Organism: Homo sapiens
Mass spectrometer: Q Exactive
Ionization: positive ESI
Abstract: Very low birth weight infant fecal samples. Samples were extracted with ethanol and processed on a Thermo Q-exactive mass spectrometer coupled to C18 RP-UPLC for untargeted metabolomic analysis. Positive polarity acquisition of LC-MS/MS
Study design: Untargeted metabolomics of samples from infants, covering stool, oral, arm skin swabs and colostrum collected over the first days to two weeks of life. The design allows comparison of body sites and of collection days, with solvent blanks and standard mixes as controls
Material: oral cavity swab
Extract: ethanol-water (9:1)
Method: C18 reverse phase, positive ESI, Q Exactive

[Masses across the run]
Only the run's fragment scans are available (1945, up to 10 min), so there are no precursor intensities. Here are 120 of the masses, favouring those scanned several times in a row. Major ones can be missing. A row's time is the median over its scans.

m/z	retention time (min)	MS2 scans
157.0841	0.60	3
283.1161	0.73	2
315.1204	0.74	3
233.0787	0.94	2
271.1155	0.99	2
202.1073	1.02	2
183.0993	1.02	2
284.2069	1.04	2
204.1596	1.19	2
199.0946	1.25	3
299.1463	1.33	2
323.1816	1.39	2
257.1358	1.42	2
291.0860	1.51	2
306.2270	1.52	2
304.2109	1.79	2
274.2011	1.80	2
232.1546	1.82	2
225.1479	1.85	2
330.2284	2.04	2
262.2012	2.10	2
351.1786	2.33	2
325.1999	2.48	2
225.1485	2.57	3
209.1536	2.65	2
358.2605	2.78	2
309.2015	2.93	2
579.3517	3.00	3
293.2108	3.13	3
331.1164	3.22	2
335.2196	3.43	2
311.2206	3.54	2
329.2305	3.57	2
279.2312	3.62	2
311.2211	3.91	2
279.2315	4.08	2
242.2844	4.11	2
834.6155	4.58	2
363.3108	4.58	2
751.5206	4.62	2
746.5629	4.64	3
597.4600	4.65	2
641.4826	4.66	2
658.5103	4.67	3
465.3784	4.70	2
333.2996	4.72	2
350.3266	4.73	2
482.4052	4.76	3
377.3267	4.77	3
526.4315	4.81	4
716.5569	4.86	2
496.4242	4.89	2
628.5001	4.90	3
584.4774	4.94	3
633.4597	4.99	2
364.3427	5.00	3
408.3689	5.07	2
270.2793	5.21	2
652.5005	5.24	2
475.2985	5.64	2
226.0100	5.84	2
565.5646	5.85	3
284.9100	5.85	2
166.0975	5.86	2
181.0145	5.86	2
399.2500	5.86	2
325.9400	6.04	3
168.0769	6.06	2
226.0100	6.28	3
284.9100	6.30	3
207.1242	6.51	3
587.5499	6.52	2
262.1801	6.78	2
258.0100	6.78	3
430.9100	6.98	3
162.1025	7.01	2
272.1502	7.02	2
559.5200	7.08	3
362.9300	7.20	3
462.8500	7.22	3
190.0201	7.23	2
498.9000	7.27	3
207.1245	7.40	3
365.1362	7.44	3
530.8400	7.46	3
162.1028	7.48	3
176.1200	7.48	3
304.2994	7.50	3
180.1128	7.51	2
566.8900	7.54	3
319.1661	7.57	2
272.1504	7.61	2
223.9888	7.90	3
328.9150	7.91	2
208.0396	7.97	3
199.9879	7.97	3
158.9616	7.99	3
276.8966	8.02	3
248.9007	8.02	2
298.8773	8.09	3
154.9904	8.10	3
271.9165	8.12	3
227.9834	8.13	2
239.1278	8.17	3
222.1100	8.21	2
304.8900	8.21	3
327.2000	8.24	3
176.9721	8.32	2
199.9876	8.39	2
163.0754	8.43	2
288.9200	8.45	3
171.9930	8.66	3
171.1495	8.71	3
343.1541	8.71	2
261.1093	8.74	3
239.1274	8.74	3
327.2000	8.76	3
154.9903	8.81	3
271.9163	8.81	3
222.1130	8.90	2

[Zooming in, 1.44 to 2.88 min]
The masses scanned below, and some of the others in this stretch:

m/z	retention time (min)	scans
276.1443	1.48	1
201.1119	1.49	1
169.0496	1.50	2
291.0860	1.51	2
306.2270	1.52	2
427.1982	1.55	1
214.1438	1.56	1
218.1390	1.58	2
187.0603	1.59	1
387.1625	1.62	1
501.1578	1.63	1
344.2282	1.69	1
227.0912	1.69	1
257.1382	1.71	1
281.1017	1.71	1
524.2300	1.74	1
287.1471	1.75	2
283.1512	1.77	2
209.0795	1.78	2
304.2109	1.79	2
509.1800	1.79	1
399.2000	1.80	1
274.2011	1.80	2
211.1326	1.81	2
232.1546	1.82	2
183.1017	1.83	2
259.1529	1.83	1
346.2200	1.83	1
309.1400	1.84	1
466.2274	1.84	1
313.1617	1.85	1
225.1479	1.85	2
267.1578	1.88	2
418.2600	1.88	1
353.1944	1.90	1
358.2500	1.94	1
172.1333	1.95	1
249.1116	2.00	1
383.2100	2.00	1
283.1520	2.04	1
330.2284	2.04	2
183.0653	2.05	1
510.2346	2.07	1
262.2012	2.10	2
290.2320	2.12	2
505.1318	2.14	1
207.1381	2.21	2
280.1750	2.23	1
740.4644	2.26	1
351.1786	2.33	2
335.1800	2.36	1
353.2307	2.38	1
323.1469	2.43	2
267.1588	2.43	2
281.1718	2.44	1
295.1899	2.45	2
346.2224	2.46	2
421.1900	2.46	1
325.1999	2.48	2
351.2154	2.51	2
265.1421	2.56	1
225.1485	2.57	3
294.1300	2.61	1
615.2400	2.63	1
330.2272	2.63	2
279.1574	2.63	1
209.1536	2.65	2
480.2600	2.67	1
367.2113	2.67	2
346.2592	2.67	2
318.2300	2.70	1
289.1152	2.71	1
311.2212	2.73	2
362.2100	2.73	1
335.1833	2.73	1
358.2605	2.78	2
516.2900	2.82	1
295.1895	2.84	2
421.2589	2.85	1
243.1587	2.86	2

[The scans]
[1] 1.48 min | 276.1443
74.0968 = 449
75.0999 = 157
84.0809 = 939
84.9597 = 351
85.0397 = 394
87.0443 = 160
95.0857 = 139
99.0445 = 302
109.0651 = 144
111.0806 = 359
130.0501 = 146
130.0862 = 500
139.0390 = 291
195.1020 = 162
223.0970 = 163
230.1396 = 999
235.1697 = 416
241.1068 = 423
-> Tentative composition C12H22NO6+.
Peak assignments:
  74.0968 = C4H12N+
  84.0809 = C5H10N+
  87.0443 = C4H7O2+
  95.0857 = C7H11+
  99.0445 = C5H7O2+
  109.0651 = C7H9O+
  111.0806 = C7H11O+
  130.0501 = C5H8NO3+
  130.0862 = C6H12NO2+
  139.0390 = C7H7O3+
  195.1020 = C11H15O3+
  223.0970 = C12H15O4+ (loss of 2 H2O + NH3)
  230.1396 = C11H20NO4+ (loss of CH2O2)
  241.1068 = C12H17O5+ (loss of H2O + NH3)

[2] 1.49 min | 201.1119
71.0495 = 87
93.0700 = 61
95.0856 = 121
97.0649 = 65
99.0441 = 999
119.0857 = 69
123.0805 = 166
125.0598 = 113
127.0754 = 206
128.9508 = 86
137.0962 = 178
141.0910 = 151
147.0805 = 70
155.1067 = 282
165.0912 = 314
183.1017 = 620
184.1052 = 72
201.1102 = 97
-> The ion is C10H17O4+.
Peak assignments:
  71.0495 = C4H7O+
  93.0700 = C7H9+
  95.0856 = C7H11+
  97.0649 = C6H9O+
  99.0441 = C5H7O2+
  119.0857 = C9H11+
  123.0805 = C8H11O+ (loss of C2H6O3)
  125.0598 = C7H9O2+ (loss of C3H8O2)
  127.0754 = C7H11O2+ (loss of C3H6O2)
  137.0962 = C9H13O+ (loss of CH2O2 + H2O)
  141.0910 = C8H13O2+ (loss of C2H4O2)
  147.0805 = C10H11O+ (loss of 3 H2O)
  155.1067 = C9H15O2+ (loss of CH2O2)
  165.0912 = C10H13O2+ (loss of 2 H2O)
  183.1017 = C10H15O3+ (loss of H2O)
  201.1102 = C10H17O4+ (precursor)

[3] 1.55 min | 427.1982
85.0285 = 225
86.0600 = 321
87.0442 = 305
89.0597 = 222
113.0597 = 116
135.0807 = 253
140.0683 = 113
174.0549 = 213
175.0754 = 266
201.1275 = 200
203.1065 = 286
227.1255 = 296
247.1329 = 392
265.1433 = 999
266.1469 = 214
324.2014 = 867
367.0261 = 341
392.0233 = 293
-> Tentative composition C21H31O9+.
Peak assignments:
  85.0285 = C4H5O2+
  87.0442 = C4H7O2+
  89.0597 = C4H9O2+
  113.0597 = C6H9O2+
  135.0807 = C9H11O+
  175.0754 = C11H11O2+
  201.1275 = C14H17O+
  203.1065 = C13H15O2+
  247.1329 = C15H19O3+
  265.1433 = C15H21O4+

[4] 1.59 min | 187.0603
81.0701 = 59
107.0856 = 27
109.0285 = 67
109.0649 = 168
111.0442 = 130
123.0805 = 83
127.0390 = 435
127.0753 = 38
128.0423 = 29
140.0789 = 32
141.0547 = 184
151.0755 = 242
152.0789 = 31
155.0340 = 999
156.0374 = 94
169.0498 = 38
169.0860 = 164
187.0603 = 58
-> C8H11O5+; most likely C8H10O5 as [M+H]+. No structure assigned.
Peak assignments:
  81.0701 = C6H9+
  109.0285 = C6H5O2+ (loss of C2H6O3)
  109.0649 = C7H9O+ (loss of CH2O4)
  111.0442 = C6H7O2+ (loss of C2H4O3)
  127.0390 = C6H7O3+ (loss of C2H4O2)
  141.0547 = C7H9O3+ (loss of CH2O2)
  155.0340 = C7H7O4+ (loss of CH4O)
  187.0603 = C8H11O5+ (precursor)
Chance of each structure for C8H10O5 [M+H]+:
  0.08 5,6-dimethoxybenzene-1,2,4-triol, COc1c(O)cc(O)c(O)c1OC
  0.07 3,6-dimethoxybenzene-1,2,4-triol, COc1cc(O)c(OC)c(O)c1O (in silico)
  0.04 2,4-dimethoxybenzene-1,3,5-triol, COc1c(O)cc(O)c(OC)c1O
  0.04 4R-Talactone B, COC(=O)CC1=C(O)C(=O)OC1C
  0.77 other

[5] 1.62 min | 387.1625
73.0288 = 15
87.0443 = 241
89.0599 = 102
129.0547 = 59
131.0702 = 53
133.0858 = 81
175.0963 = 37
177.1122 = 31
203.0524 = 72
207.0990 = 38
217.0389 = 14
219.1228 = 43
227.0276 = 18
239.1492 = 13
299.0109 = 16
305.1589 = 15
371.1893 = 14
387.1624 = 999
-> C16H28NaO9+; most likely C16H28O9 as [M+Na]+. No structure assigned.
Peak assignments:
  73.0288 = C3H5O2+
  87.0443 = C4H7O2+
  89.0599 = C4H9O2+
  129.0547 = C6H9O3+
  131.0702 = C6H11O3+
  133.0858 = C6H13O3+
  175.0963 = C8H15O4+
  177.1122 = C8H17O4+
  203.0524 = C6H12NaO6+
  207.0990 = C10H16NaO3+
  219.1228 = C10H19O5+
  239.1492 = C10H23O6+
  387.1624 = C16H28NaO9+ (precursor)

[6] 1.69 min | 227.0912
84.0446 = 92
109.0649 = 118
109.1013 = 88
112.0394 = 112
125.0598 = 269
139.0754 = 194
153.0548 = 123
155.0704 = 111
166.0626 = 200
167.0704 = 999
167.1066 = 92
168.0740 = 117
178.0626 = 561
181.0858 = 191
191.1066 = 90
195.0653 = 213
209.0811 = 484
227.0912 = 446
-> The ion is C11H15O5+.
Peak assignments:
  109.0649 = C7H9O+
  109.1013 = C8H13+
  125.0598 = C7H9O2+
  139.0754 = C8H11O2+ (loss of C3H4O3)
  153.0548 = C8H9O3+ (loss of C3H6O2)
  155.0704 = C8H11O3+ (loss of C3H4O2)
  166.0626 = C9H10O3+•
  167.0704 = C9H11O3+ (loss of C2H4O2)
  178.0626 = C10H10O3+•
  181.0858 = C10H13O3+ (loss of CH2O2)
  195.0653 = C10H11O4+ (loss of CH4O)
  209.0811 = C11H13O4+ (loss of H2O)
  227.0912 = C11H15O5+ (precursor)

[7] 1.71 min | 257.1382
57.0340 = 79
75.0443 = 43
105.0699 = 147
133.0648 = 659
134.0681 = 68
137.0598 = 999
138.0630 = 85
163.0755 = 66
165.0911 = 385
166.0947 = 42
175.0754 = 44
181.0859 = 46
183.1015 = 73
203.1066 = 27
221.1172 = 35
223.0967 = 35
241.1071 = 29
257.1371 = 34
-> The ion is C13H21O5+. Class: Phenol ethers.
Peak assignments:
  57.0340 = C3H5O+
  75.0443 = C3H7O2+
  105.0699 = C8H9+
  133.0648 = C9H9O+
  137.0598 = C8H9O2+
  163.0755 = C10H11O2+
  165.0911 = C10H13O2+ (loss of C3H8O3)
  175.0754 = C11H11O2+
  181.0859 = C10H13O3+ (loss of C3H8O2)
  183.1015 = C10H15O3+ (loss of C3H6O2)
  257.1371 = C13H21O5+ (precursor)

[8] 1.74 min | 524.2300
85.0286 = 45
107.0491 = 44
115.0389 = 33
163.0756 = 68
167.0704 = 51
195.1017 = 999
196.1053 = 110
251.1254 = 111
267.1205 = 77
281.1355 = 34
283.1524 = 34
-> C22H38NO13+; most likely C22H34O13 as [M+NH4]+. No structure assigned.
Peak assignments:
  85.0286 = C4H5O2+
  107.0491 = C7H7O+
  163.0756 = C10H11O2+
  167.0704 = C9H11O3+
  195.1017 = C11H15O3+

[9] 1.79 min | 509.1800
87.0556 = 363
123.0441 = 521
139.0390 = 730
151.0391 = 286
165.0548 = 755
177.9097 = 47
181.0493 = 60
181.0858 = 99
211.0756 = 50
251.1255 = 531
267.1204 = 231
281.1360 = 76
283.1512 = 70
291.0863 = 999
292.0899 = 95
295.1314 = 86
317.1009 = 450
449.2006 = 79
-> Low-mass fragments fit 87.0556 C3H7N2O+. Tentative formulas, best first: C20H33N2O11S+ 0.11.

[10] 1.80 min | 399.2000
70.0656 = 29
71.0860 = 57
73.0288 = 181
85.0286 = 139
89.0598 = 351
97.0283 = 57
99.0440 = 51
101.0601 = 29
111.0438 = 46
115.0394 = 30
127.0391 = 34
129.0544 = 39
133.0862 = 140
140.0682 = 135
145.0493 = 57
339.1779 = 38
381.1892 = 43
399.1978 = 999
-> Neutral losses: H2O to 381.1892, C2H4O2 to 339.1779. Tentative formulas, best first: C20H31O8+ 0.80. If right, neutral C20H30O8, [M+H]+. If C20H31O8+: fragments: 381.1892 C20H29O7+, 339.1779 C18H27O6+, 145.0493 C6H9O4+, 133.0862 C6H13O3+, 129.0544 C6H9O3+, 127.0391 C6H7O3+, 115.0394 C5H7O3+, 111.0438 C6H7O2+, 101.0601 C5H9O2+, 99.0440 C5H7O2+, 97.0283 C5H5O2+, 89.0598 C4H9O2+, 85.0286 C4H5O2+, 73.0288 C3H5O2+, 71.0860 C5H11+.

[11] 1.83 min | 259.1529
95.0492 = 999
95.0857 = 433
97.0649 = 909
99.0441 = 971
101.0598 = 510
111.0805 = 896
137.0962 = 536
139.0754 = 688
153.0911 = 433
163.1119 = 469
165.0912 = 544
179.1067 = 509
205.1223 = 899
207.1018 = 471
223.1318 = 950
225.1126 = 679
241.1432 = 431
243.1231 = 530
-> The ion is C13H23O5+.
Peak assignments:
  95.0492 = C6H7O+
  95.0857 = C7H11+
  97.0649 = C6H9O+
  99.0441 = C5H7O2+
  101.0598 = C5H9O2+
  111.0805 = C7H11O+
  137.0962 = C9H13O+
  139.0754 = C8H11O2+
  153.0911 = C9H13O2+
  163.1119 = C11H15O+
  165.0912 = C10H13O2+
  179.1067 = C11H15O2+
  205.1223 = C13H17O2+ (loss of 3 H2O)
  207.1018 = C12H15O3+
  223.1318 = C13H19O3+ (loss of 2 H2O)
  225.1126 = C12H17O4+
  241.1432 = C13H21O4+ (loss of H2O)
  243.1231 = C12H19O5+ (loss of CH4)

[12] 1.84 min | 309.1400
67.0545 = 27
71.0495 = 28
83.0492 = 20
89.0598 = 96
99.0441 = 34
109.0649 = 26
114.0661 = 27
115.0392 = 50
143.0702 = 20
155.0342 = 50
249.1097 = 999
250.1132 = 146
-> Low-mass fragments fit 115.0392 C5H7O3+, 89.0598 C4H9O2+. Tentative formulas, best first: C10H21N4O7+ 0.08.

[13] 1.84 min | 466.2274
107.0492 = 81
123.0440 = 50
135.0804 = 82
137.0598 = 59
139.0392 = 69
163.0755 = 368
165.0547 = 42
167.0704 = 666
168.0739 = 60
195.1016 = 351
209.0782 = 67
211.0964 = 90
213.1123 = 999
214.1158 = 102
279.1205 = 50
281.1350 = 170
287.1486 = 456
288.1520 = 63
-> C20H36NO11+; most likely C20H32O11 as [M+NH4]+. No structure assigned.
Peak assignments:
  107.0492 = C7H7O+
  123.0440 = C7H7O2+
  135.0804 = C9H11O+
  137.0598 = C8H9O2+
  139.0392 = C7H7O3+
  163.0755 = C10H11O2+
  165.0547 = C9H9O3+
  167.0704 = C9H11O3+
  195.1016 = C11H15O3+
  211.0964 = C11H15O4+
  213.1123 = C11H17O4+
  287.1486 = C14H23O6+
Chance of each structure for C20H32O11 [M+NH4]+:
  0.14 COc1cc(CCCO)cc(OC)c1OC(CO)COC1OC(CO)C(O)C(O)C1O (in silico)
  0.06 COc1cc(OC(CO)COC2OC(CO)C(O)C(O)C2O)c(OC)cc1CCCO
  0.80 other

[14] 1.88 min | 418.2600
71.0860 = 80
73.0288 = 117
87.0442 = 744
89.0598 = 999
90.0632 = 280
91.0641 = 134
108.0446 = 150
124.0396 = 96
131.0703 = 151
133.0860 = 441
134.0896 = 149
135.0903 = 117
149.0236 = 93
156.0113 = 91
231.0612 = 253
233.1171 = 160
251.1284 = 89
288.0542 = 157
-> Low-mass fragments fit 89.0598 C4H9O2+, 87.0442 C4H7O2+, 73.0288 C3H5O2+, 71.0860 C5H11+. Commonly read as 89.0598 (polyethylene glycol unit), though other structures fit. Tentative formulas, best first: C24H36NO5+ 0.33.

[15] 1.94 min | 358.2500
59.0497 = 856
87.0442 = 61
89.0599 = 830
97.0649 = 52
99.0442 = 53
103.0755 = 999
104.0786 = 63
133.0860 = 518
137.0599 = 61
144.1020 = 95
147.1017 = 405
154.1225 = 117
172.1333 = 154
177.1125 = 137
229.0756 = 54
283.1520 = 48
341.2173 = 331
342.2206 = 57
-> Low-mass fragments fit 89.0599 C4H9O2+, 87.0442 C4H7O2+, 59.0497 C3H7O+. Commonly read as 89.0599 (polyethylene glycol unit), though other structures fit.

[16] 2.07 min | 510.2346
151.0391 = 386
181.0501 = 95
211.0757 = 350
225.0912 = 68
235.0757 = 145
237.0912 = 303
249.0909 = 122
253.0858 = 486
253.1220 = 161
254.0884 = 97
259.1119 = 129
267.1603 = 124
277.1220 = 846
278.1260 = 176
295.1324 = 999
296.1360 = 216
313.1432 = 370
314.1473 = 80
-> C25H36NO10+; most likely C25H32O10 as [M+NH4]+. No structure assigned.
Peak assignments:
  151.0391 = C8H7O3+
  181.0501 = C9H9O4+
  211.0757 = C14H11O2+
  225.0912 = C15H13O2+
  235.0757 = C16H11O2+
  237.0912 = C16H13O2+
  249.0909 = C17H13O2+
  253.0858 = C16H13O3+
  253.1220 = C17H17O2+
  259.1119 = C19H15O+
  267.1603 = C15H23O4+
  277.1220 = C19H17O2+
  313.1432 = C19H21O4+

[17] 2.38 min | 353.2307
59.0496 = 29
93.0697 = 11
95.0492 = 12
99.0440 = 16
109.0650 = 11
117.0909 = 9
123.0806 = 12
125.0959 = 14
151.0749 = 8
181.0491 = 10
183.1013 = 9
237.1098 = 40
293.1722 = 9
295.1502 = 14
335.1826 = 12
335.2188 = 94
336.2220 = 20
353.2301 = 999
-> Tentative composition C20H33O5+.

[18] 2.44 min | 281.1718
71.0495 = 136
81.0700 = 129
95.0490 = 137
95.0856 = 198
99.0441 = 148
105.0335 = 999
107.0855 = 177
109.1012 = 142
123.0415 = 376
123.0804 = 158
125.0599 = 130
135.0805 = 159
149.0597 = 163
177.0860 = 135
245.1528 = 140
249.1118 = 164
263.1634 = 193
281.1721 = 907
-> Tentative composition C14H26NaO4+. The call may need more than this one scan.
Peak assignments:
  71.0495 = C4H7O+
  81.0700 = C6H9+
  95.0490 = C6H7O+
  95.0856 = C7H11+
  99.0441 = C5H7O2+
  105.0335 = C7H5O+
  107.0855 = C8H11+
  109.1012 = C8H13+
  123.0415 = C5H8NaO2+
  123.0804 = C8H11O+
  125.0599 = C7H9O2+
  135.0805 = C9H11O+
  263.1634 = C14H24NaO3+ (loss of H2O)
  281.1721 = C14H26NaO4+ (precursor)

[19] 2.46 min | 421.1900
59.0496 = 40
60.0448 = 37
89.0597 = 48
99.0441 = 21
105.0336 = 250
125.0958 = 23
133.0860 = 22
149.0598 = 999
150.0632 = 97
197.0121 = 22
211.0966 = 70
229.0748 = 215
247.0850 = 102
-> Tentative composition C22H29O8+.
Peak assignments:
  59.0496 = C3H7O+
  89.0597 = C4H9O2+
  105.0336 = C7H5O+
  149.0598 = C9H9O2+
  211.0966 = C11H15O4+

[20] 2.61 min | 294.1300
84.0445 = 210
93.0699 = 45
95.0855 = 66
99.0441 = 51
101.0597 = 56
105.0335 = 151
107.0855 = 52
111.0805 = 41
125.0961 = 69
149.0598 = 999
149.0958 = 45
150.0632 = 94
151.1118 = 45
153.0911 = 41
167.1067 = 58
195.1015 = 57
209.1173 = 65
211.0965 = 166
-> Low-mass fragments fit 107.0855 C8H11+, 95.0855 C7H11+, 84.0445 C4H6NO+. Commonly read as 84.0445 (glutamate or glutamine fragment), though other structures fit. Tentative formulas, best first: C10H20N3O7+ 0.28.

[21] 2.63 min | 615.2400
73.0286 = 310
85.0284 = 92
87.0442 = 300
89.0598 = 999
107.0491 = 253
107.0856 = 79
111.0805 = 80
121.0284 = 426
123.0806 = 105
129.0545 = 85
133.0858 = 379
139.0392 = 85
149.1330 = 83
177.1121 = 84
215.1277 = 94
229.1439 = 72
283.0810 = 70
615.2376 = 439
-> C30H40NaO12+; most likely C30H40O12 as [M+Na]+. No structure assigned. This scan alone may not settle the call.
Peak assignments:
  73.0286 = C3H5O2+
  85.0284 = C4H5O2+
  87.0442 = C4H7O2+
  89.0598 = C4H9O2+
  107.0491 = C7H7O+
  107.0856 = C8H11+
  111.0805 = C7H11O+
  121.0284 = C7H5O2+
  123.0806 = C8H11O+
  129.0545 = C6H9O3+
  133.0858 = C6H13O3+
  139.0392 = C7H7O3+
  149.1330 = C11H17+
  177.1121 = C8H17O4+
  215.1277 = C11H19O4+
  229.1439 = C12H21O4+
  615.2376 = C30H40NaO12+ (precursor)

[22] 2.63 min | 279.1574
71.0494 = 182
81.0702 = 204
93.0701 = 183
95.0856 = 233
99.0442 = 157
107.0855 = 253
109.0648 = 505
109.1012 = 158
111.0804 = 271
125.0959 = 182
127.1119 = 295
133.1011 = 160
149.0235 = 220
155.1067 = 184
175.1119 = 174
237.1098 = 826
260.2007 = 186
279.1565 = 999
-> Neutral losses: C3H6 to 237.1098, C6H10O4 to 133.1011. Low-mass fragments fit 133.1011 C10H13+, 109.1012 C8H13+, 107.0855 C8H11+, 95.0856 C7H11+, 93.0701 C7H9+, 81.0702 C6H9+. Tentative formulas, best first: C14H24NaO4+ 0.08.

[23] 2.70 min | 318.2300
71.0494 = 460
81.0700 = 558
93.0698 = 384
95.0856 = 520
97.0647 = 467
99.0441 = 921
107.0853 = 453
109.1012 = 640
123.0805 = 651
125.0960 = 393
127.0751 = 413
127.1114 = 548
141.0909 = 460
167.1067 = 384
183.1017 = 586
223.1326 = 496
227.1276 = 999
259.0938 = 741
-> Low-mass fragments fit 109.1012 C8H13+, 107.0853 C8H11+, 95.0856 C7H11+, 93.0698 C7H9+, 81.0700 C6H9+.

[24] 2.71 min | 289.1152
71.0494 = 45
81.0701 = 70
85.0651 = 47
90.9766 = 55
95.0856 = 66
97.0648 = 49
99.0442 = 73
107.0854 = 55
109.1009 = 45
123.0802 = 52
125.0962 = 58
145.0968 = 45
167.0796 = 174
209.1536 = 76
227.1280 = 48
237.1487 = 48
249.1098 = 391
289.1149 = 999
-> Low-mass fragments fit 145.0968 C6H13N2O2+, 109.1009 C8H13+, 107.0854 C8H11+, 95.0856 C7H11+, 81.0701 C6H9+.

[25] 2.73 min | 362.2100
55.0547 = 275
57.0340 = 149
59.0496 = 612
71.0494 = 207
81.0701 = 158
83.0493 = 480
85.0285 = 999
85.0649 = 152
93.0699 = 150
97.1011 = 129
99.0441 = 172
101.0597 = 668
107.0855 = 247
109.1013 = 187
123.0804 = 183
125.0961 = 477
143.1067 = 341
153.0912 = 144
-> Low-mass fragments fit 109.1013 C8H13+, 107.0855 C8H11+, 97.1011 C7H13+, 93.0699 C7H9+, 85.0285 C4H5O2+, 81.0701 C6H9+, 59.0496 C3H7O+, 57.0340 C3H5O+, 55.0547 C4H7+. Tentative formulas, best first: C24H28NO2+ 0.33; C17H33NO5P+ 0.18.

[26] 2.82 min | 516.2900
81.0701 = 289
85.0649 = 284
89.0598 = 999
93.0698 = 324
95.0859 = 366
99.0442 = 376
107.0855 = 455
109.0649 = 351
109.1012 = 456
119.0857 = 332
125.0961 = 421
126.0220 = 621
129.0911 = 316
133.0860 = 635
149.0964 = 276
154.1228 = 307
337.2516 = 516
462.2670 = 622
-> Low-mass fragments fit 119.0857 C9H11+, 109.1012 C8H13+, 107.0855 C8H11+, 95.0859 C7H11+, 93.0698 C7H9+, 89.0598 C4H9O2+, 81.0701 C6H9+. Commonly read as 89.0598 (polyethylene glycol unit), though other structures fit.

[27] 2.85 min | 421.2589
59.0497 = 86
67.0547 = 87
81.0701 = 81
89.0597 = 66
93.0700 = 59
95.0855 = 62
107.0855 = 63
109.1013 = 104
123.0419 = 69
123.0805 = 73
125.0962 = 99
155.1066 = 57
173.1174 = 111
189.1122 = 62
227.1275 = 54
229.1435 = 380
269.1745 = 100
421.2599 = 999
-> Tentative formulas, best first: C24H37O6+ 0.61. If right, neutral C24H36O6, [M+H]+. If C24H37O6+: assigned ions: 269.1745 C15H25O4+, 229.1435 C12H21O4+, 227.1275 C12H19O4+, 189.1122 C9H17O4+, 173.1174 C9H17O3+, 155.1066 C9H15O2+, 125.0962 C8H13O+, 123.0805 C8H11O+, 109.1013 C8H13+, 107.0855 C8H11+, 95.0855 C7H11+, 93.0700 C7H9+, 81.0701 C6H9+, 67.0547 C5H7+, 59.0497 C3H7O+.

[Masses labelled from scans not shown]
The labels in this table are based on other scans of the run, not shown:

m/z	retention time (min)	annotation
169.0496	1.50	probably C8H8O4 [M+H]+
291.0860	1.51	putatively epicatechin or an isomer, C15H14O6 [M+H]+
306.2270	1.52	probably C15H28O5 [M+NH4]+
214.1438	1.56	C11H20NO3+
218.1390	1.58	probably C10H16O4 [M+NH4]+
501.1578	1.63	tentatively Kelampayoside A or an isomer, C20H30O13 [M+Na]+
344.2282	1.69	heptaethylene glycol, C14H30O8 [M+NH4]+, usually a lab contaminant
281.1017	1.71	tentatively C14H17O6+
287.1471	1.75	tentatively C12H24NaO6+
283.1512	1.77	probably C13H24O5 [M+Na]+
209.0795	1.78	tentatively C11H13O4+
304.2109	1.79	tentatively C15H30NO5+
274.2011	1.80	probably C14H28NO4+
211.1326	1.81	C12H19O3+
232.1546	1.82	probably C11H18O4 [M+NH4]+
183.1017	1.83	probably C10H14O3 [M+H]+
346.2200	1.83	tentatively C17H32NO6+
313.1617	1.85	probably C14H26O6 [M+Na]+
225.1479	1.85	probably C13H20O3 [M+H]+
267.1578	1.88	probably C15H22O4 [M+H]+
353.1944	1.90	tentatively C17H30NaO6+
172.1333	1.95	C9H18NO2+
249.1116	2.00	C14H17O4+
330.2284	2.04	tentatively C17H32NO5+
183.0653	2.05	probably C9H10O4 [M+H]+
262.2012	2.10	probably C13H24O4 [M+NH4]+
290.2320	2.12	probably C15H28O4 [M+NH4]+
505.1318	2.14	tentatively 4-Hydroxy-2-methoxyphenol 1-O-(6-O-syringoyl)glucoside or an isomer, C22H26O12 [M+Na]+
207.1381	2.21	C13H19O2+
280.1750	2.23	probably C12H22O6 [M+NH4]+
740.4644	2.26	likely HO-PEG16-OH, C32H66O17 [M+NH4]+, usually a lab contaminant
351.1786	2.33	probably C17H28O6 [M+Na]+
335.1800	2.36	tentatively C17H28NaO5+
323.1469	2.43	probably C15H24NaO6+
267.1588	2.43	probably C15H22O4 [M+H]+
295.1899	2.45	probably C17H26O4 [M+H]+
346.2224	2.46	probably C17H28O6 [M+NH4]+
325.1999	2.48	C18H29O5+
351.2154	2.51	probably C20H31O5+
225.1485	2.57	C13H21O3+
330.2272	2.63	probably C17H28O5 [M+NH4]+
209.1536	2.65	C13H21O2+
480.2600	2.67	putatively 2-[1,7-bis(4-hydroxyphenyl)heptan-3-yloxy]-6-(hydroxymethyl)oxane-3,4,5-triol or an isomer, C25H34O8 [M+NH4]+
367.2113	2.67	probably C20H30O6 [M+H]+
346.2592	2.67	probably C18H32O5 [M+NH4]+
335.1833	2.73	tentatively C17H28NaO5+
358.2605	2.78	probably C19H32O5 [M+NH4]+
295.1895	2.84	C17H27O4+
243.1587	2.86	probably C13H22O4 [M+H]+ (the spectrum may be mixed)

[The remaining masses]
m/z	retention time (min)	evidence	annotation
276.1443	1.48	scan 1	tentatively C12H22NO6+
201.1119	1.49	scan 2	C10H17O4+
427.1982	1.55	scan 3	tentatively C21H31O9+
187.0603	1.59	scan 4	probably C8H10O5 [M+H]+
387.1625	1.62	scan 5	probably C16H28O9 [M+Na]+
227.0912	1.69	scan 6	C11H15O5+
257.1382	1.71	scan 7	C13H21O5+
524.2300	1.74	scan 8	probably C22H34O13 [M+NH4]+
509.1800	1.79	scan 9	not assigned
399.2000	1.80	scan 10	not assigned
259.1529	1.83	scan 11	C13H23O5+
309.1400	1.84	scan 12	not assigned
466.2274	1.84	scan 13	probably C20H32O11 [M+NH4]+
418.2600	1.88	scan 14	not assigned
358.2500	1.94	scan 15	not assigned
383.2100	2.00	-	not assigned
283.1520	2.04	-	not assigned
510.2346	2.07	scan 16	probably C25H32O10 [M+NH4]+
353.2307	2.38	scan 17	tentatively C20H33O5+
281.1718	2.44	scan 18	tentatively C14H26NaO4+
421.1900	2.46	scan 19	tentatively C22H29O8+
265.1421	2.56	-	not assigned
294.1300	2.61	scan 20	not assigned
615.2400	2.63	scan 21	probably C30H40O12 [M+Na]+
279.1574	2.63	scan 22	not assigned
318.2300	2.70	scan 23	not assigned
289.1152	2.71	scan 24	not assigned
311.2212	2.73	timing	probably [M+H-H2O]+ of the molecule that gives 346.2592 (C18H32O5)
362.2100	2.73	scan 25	not assigned
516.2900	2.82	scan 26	not assigned
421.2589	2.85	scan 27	not assigned

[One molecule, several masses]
- At 2.67 min, 2 masses probably come from one molecule, C18H32O5: 346.2592 [M+NH4]+ and 311.2212 [M+H-H2O]+.